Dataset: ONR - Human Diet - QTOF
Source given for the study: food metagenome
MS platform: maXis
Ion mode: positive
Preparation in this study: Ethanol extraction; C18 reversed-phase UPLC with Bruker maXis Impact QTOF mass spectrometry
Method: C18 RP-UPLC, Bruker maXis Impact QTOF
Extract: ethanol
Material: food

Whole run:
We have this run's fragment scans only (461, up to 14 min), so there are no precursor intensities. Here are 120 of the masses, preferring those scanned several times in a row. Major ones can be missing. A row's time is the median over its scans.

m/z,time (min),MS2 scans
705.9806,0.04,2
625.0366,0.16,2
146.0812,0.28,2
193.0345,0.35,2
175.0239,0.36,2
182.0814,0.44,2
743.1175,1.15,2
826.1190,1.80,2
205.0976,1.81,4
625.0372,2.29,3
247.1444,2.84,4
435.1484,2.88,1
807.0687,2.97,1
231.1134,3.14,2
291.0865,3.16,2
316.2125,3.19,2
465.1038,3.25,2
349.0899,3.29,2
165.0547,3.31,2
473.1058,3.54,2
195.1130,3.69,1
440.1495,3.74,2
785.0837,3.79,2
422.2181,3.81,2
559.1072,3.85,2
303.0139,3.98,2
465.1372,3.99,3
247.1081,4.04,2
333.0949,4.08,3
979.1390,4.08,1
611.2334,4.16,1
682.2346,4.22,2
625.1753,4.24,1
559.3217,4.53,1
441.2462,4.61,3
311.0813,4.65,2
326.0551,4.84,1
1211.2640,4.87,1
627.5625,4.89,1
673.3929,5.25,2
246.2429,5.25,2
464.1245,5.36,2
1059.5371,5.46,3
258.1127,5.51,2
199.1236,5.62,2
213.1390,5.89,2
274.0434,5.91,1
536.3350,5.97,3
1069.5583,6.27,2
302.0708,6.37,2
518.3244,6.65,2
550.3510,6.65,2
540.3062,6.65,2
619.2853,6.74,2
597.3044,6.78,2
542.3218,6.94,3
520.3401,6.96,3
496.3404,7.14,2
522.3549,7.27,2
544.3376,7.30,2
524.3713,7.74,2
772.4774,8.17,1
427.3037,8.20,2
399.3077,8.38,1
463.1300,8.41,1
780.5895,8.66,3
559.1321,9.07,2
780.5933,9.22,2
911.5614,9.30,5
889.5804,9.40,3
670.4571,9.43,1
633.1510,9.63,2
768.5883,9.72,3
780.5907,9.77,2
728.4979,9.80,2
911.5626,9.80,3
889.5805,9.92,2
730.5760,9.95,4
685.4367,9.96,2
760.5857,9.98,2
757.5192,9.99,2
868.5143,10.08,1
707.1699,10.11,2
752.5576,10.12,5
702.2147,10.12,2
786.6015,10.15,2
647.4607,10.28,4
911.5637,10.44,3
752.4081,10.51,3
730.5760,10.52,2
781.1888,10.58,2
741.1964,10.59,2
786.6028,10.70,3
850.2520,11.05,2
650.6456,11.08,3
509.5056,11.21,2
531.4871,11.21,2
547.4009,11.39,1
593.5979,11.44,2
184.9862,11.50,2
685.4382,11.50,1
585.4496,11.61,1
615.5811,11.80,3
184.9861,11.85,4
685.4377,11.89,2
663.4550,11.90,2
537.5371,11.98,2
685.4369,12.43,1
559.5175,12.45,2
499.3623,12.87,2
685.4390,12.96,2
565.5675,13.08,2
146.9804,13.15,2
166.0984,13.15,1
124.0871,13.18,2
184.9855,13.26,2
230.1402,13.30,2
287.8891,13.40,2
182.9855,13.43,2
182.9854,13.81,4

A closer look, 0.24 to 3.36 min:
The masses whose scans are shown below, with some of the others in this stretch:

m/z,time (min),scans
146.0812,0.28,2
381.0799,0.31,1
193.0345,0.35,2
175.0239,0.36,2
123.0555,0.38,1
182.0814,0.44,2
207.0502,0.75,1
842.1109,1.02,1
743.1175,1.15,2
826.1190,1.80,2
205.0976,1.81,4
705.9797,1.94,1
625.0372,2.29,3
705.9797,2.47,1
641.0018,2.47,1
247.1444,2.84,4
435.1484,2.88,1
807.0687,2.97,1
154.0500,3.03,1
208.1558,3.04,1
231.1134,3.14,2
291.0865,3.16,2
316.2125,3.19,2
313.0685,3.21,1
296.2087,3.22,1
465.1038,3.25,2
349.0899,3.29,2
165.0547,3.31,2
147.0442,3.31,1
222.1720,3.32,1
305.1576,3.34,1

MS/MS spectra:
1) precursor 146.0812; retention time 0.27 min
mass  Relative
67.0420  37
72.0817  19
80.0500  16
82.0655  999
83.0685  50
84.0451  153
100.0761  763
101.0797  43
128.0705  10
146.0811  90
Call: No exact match. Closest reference: threonine, CC(O)C(N)C(=O)O ([M+H]+ 120.0655), shifted by +26.0157 (+C2H2). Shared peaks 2, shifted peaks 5. That gives C6H11NO3 ([M+H]+). Suggests C2H2 more (two carbons and a double bond). The scaffold is a hypothesis.
Peak formulas, by exact mass: 146.0811 C6H12NO3+ precursor | 128.0705 C6H10NO2+ | 100.0761 C5H10NO+ | 84.0451 C4H6NO+ | 82.0655 C5H8N+ | 72.0817 C4H10N+

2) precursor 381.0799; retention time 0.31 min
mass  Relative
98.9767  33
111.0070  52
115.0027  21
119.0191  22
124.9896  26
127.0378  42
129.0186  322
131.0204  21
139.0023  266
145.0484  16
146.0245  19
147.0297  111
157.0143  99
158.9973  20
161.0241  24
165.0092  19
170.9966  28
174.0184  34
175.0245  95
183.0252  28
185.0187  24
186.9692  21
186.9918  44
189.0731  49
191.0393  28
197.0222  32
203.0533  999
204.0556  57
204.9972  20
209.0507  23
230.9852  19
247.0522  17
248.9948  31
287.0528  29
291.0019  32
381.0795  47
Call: Best ion formula, uncertain: C15H18NaO10+. This scan alone may not settle the call. (p = 0.66).
Peak formulas, by exact mass: 381.0795 C15H18NaO10+ precursor | 203.0533 C6H12NaO6+ | 175.0245 C6H7O6+ | 157.0143 C6H5O5+ | 147.0297 C5H7O5+ | 129.0186 C5H5O4+ | 111.0070 C5H3O3+

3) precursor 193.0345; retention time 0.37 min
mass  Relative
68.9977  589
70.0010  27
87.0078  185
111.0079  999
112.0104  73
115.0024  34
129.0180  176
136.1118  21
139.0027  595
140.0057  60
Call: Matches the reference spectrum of Citric acid. Formula C6H8O7, ion [M+H]+, structure OC(CC(=O)O)(CC(=O)O)C(=O)O. (Organic acids and derivatives / Carboxylic acids and derivatives).
Peak formulas, by exact mass: 129.0180 C5H5O4+ | 115.0024 C4H3O4+ | 111.0079 C5H3O3+ | 87.0078 C3H3O3+ | 68.9977 C3HO2+

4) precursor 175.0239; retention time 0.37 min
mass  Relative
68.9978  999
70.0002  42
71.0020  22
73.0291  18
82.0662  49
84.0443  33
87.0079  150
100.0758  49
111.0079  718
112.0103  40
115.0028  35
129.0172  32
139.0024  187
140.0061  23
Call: Comes out with scan 3, and together they fit one molecule, C6H8O7, as [M+H]+ there and [M+H-H2O]+ here. So this ion is probably C6H7O6+.
Peak formulas, by exact mass: 111.0079 C5H3O3+ | 87.0079 C3H3O3+ | 68.9978 C3HO2+

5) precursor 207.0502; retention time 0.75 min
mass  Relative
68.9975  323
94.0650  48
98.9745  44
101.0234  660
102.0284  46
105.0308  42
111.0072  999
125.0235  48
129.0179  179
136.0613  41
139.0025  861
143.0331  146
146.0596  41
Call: Ion C7H11O7+, likely [M+H]+ of C7H10O7; structure open. (p = 0.98). Class: Carboxylic acids and derivatives.
Chance of each structure for C7H10O7 [M+H]+: 2-hydroxy-2-(2-methoxy-2-oxoethyl)butanedioic acid, COC(=O)CC(O)(CC(=O)O)C(=O)O, p=0.36 | 3-Hydroxy-3-(methoxycarbonyl)pentanedioic acid, COC(=O)C(O)(CC(=O)O)CC(=O)O, p=0.06 | something else, p=0.58
Peak formulas, by exact mass: 129.0179 C5H5O4+ | 125.0235 C6H5O3+ | 111.0072 C5H3O3+ | 101.0234 C4H5O3+ | 68.9975 C3HO2+

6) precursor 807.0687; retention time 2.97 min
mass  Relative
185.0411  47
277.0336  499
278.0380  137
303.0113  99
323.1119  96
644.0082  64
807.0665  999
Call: Ion C34H24NaO22+, likely [M+Na]+ of C34H24O22; structure open. (p = 0.88). Class: Tannins.
Chance of each structure for C34H24O22 [M+Na]+: Pedunculagin, O=C1OCC2OC(O)C3OC(=O)c4cc(O)c(O)c(O)c4-c4c(cc(O)c(O)c4O)C(=O)OC3C2OC(=O)c2cc(O)c(O)c(O)c2-c2c1cc(O)c(O)c2O, p=0.28 | O=C1OCC2OC(O)C3OC(=O)c4cc(O)c(O)c(O)c4-c4c(cc(O)c(O)c4O)C(=O)OC2C3OC(=O)c2cc(O)c(O)c(O)c2-c2c1cc(O)c(O)c2O, p=0.03 | something else, p=0.69
Peak formulas, by exact mass: 807.0665 C34H24NaO22+ precursor | 303.0113 C12H8NaO8+ | 277.0336 C13H9O7+

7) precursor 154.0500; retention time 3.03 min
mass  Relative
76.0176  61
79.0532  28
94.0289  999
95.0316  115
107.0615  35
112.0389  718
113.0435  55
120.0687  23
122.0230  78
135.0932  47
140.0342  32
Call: Ion C7H8NO3+, likely [M+H]+ of C7H7NO3; structure open. (p = 0.99).
Peak formulas, by exact mass: 122.0230 C6H4NO2+ | 112.0389 C5H6NO2+ | 94.0289 C5H4NO+

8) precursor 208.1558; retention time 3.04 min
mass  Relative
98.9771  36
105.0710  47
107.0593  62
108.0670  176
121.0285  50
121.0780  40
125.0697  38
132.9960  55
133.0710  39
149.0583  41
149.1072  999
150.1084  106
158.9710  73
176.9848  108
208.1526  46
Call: Best ion formula, uncertain: C10H18N5+. This spectrum alone may not be enough to confirm it. (p = 0.76).
Peak formulas, by exact mass: 149.1072 C9H13N2+

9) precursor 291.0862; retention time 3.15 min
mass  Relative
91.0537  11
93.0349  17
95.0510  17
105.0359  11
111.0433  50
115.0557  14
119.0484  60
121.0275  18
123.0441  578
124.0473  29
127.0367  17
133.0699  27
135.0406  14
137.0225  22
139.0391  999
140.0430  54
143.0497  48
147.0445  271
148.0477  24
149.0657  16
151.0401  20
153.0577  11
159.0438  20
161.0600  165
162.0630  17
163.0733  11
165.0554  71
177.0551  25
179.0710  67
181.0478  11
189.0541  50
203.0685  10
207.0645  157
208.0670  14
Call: C15H14O6, seen as [M+H]+. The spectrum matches epicatechin, c1c(C2Oc3cc(O)cc(O)c3CC2O)ccc(O)c1O (MSI level 2). The spectrum does not separate it from 3`,4,4`,5,7-Pentahydroxyflavan (Oc1cc(O)c2c(c1)OC(c1ccc(O)c(O)c1)CC2O).
Peak formulas, by exact mass: 207.0645 C11H11O4+ | 189.0541 C11H9O3+ | 179.0710 C10H11O3+ | 177.0551 C10H9O3+ | 165.0554 C9H9O3+ | 161.0600 C10H9O2+ | 159.0438 C10H7O2+ | 151.0401 C8H7O3+ | 147.0445 C9H7O2+ | 143.0497 C10H7O+ | 139.0391 C7H7O3+ | 137.0225 C7H5O3+ | 123.0441 C7H7O2+ | 119.0484 C8H7O+ | 111.0433 C6H7O2+

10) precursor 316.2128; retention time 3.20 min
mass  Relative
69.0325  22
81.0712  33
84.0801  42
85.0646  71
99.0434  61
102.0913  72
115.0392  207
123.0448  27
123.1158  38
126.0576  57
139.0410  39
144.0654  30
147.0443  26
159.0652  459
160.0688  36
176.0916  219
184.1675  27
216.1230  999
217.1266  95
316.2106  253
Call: Tentatively COC(=O)CCC(=O)OCCN1C(C)(C)CC(O)CC1(C)C (C16H29NO5, [M+H]+). (p = 0.65).
Chance of each structure for C16H29NO5 [M+H]+: COC(=O)CCC(=O)OCCN1C(C)(C)CC(O)CC1(C)C, p=0.65 | C=C(CC(=O)OC)OOCCN1C(C)(C)CC(O)CC1(C)C, p=0.06 | COC(=O)CCC(=O)OCCN1C(C)(C)CCC(O)C1(C)C, p=0.03 | something else, p=0.26
Peak formulas, by exact mass: 316.2106 C16H30NO5+ precursor | 216.1230 C10H18NO4+ | 176.0916 C7H14NO4+ | 159.0652 C7H11O4+ | 115.0392 C5H7O3+ | 102.0913 C5H12NO+ | 99.0434 C5H7O2+ | 85.0646 C5H9O+ | 84.0801 C5H10N+

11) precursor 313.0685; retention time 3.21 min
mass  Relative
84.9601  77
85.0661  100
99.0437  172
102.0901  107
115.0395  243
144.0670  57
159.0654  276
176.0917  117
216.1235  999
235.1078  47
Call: Appears at about the same time as scan 9, and the two masses fit one molecule, C15H14O6, as [M+H]+ there and [M+Na]+ here. That would make the ion C15H14NaO6+.

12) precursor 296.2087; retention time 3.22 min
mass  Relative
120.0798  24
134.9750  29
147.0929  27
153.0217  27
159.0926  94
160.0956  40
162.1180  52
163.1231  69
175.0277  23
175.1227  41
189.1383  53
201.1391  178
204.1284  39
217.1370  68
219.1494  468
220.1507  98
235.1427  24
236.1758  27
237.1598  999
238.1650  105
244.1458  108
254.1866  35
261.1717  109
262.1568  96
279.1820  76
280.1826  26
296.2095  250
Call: Best ion formula, uncertain: C14H26N5O2+. (p = 0.51).
Peak formulas, by exact mass: 296.2095 C14H26N5O2+ precursor | 279.1820 C14H23N4O2+ | 261.1717 C14H21N4O+ | 237.1598 C13H21N2O2+ | 219.1494 C13H19N2O+ | 201.1391 C13H17N2+ | 189.1383 C12H17N2+ | 175.1227 C11H15N2+ | 163.1231 C10H15N2+ | 159.0926 C10H11N2+

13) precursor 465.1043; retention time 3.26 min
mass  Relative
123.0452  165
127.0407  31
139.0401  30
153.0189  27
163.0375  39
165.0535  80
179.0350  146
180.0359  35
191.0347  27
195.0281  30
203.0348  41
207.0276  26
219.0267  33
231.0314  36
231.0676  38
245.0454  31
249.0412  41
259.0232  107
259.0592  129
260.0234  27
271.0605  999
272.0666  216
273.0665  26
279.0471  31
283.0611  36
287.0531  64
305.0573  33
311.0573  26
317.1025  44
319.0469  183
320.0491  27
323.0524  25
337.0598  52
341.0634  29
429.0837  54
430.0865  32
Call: The ion is C21H21O12+. This scan alone may not settle the call. (p = 0.98).
Peak formulas, by exact mass: 429.0837 C21H17O10+ | 317.1025 C17H17O6+ | 271.0605 C15H11O5+ | 259.0232 C13H7O6+ | 203.0348 C11H7O4+ | 179.0350 C9H7O4+ | 123.0452 C7H7O2+

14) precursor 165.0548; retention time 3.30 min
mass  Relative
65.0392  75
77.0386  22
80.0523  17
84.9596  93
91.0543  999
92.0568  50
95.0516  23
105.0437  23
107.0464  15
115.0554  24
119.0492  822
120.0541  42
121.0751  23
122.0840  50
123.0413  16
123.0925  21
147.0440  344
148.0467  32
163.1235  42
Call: The ion is C9H9O3+. (p = 1.00). Class: Cinnamic acids and derivatives.
Peak formulas, by exact mass: 147.0440 C9H7O2+ | 119.0492 C8H7O+ | 91.0543 C7H7+ | 65.0392 C5H5+

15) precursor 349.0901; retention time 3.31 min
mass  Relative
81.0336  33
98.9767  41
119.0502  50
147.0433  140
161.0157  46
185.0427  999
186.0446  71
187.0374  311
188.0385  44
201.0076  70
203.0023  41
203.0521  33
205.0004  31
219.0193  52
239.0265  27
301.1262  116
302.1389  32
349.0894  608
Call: Tentatively O=C(O)C=Cc1ccc(OC2OC(CO)C(O)C(O)C2O)cc1 or a related isomer (C15H18O8, [M+Na]+). This scan alone may not settle the call. (p = 0.54).
Chance of each structure for C15H18O8 [M+Na]+: O=C(O)C=Cc1ccc(OC2OC(CO)C(O)C(O)C2O)cc1, p=0.24 | Coumaroyl Hexoside, O=C(C=Cc1ccc(O)cc1)OC1OC(CO)C(O)C(O)C1O, p=0.09 | O=C(O)C=Cc1ccccc1OC1OC(CO)C(O)C(O)C1O, p=0.05 | O=C(C=Cc1ccccc1O)OC1OC(CO)C(O)C(O)C1O, p=0.04 | something else, p=0.58
Peak formulas, by exact mass: 349.0894 C15H18NaO8+ precursor | 187.0374 C9H8NaO3+ | 185.0427 C6H10NaO5+ | 147.0433 C9H7O2+ | 119.0502 C8H7O+

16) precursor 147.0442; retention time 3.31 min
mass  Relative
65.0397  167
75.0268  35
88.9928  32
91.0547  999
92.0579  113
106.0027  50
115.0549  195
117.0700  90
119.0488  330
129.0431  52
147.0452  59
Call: The ion is C9H7O2+. (p = 1.00).
Peak formulas, by exact mass: 147.0452 C9H7O2+ precursor | 119.0488 C8H7O+ | 91.0547 C7H7+

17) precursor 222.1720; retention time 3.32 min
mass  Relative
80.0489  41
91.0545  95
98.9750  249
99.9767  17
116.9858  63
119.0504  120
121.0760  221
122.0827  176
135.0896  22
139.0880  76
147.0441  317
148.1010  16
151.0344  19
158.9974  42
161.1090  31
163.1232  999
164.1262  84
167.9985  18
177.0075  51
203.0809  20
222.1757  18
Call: Ion C11H20N5+, likely [M+H]+ of C11H19N5; structure open. This scan alone may not settle the call. (p = 0.91).
Peak formulas, by exact mass: 163.1232 C10H15N2+ | 121.0760 C7H9N2+ | 91.0545 C7H7+ | 80.0489 C5H6N+

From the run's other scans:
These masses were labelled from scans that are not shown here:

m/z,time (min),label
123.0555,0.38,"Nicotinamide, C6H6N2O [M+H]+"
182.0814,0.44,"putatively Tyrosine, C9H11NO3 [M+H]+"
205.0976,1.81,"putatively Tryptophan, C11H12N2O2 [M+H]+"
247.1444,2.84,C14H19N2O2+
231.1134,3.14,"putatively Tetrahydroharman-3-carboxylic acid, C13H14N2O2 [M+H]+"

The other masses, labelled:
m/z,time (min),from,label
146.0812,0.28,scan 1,probably C6H11NO3 [M+H]+
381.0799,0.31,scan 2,tentatively C15H18NaO10+
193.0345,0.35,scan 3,"putatively Citric acid, C6H8O7 [M+H]+"
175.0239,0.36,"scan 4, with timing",probably [M+H-H2O]+ of the molecule that gives 193.0345 (putatively Citric acid)
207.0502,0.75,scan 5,probably C7H10O7 [M+H]+
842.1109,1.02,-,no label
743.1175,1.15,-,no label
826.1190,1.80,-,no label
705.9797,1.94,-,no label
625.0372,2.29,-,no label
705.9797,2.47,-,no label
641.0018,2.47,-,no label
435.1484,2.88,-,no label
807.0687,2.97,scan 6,probably C34H24O22 [M+Na]+
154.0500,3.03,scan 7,probably C7H7NO3 [M+H]+
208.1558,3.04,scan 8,tentatively C10H18N5+
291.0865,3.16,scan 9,"putatively epicatechin or an isomer, C15H14O6 [M+H]+"
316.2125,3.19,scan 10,"tentatively COC(=O)CCC(=O)OCCN1C(C)(C)CC(O)CC1(C)C, C16H29NO5 [M+H]+, usually a lab contaminant"
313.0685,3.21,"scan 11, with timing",probably [M+Na]+ of the molecule that gives 291.0865 (putatively epicatechin or an isomer)
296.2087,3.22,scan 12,tentatively C14H26N5O2+
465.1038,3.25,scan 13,probably C21H21O12+
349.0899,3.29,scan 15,"tentatively O=C(O)C=Cc1ccc(OC2OC(CO)C(O)C(O)C2O)cc1 or an isomer, C15H18O8 [M+Na]+"
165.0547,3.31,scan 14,C9H9O3+
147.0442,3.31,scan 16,C9H7O2+
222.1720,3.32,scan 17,probably C11H19N5 [M+H]+
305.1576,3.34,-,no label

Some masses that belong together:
- At 0.35 min, 2 masses probably come from one molecule, putatively Citric acid (C6H8O7): 193.0345 [M+H]+ and 175.0239 [M+H-H2O]+.
- At 3.16 min, 2 masses probably come from one molecule, putatively epicatechin or an isomer (C15H14O6): 291.0865 [M+H]+ and 313.0685 [M+Na]+.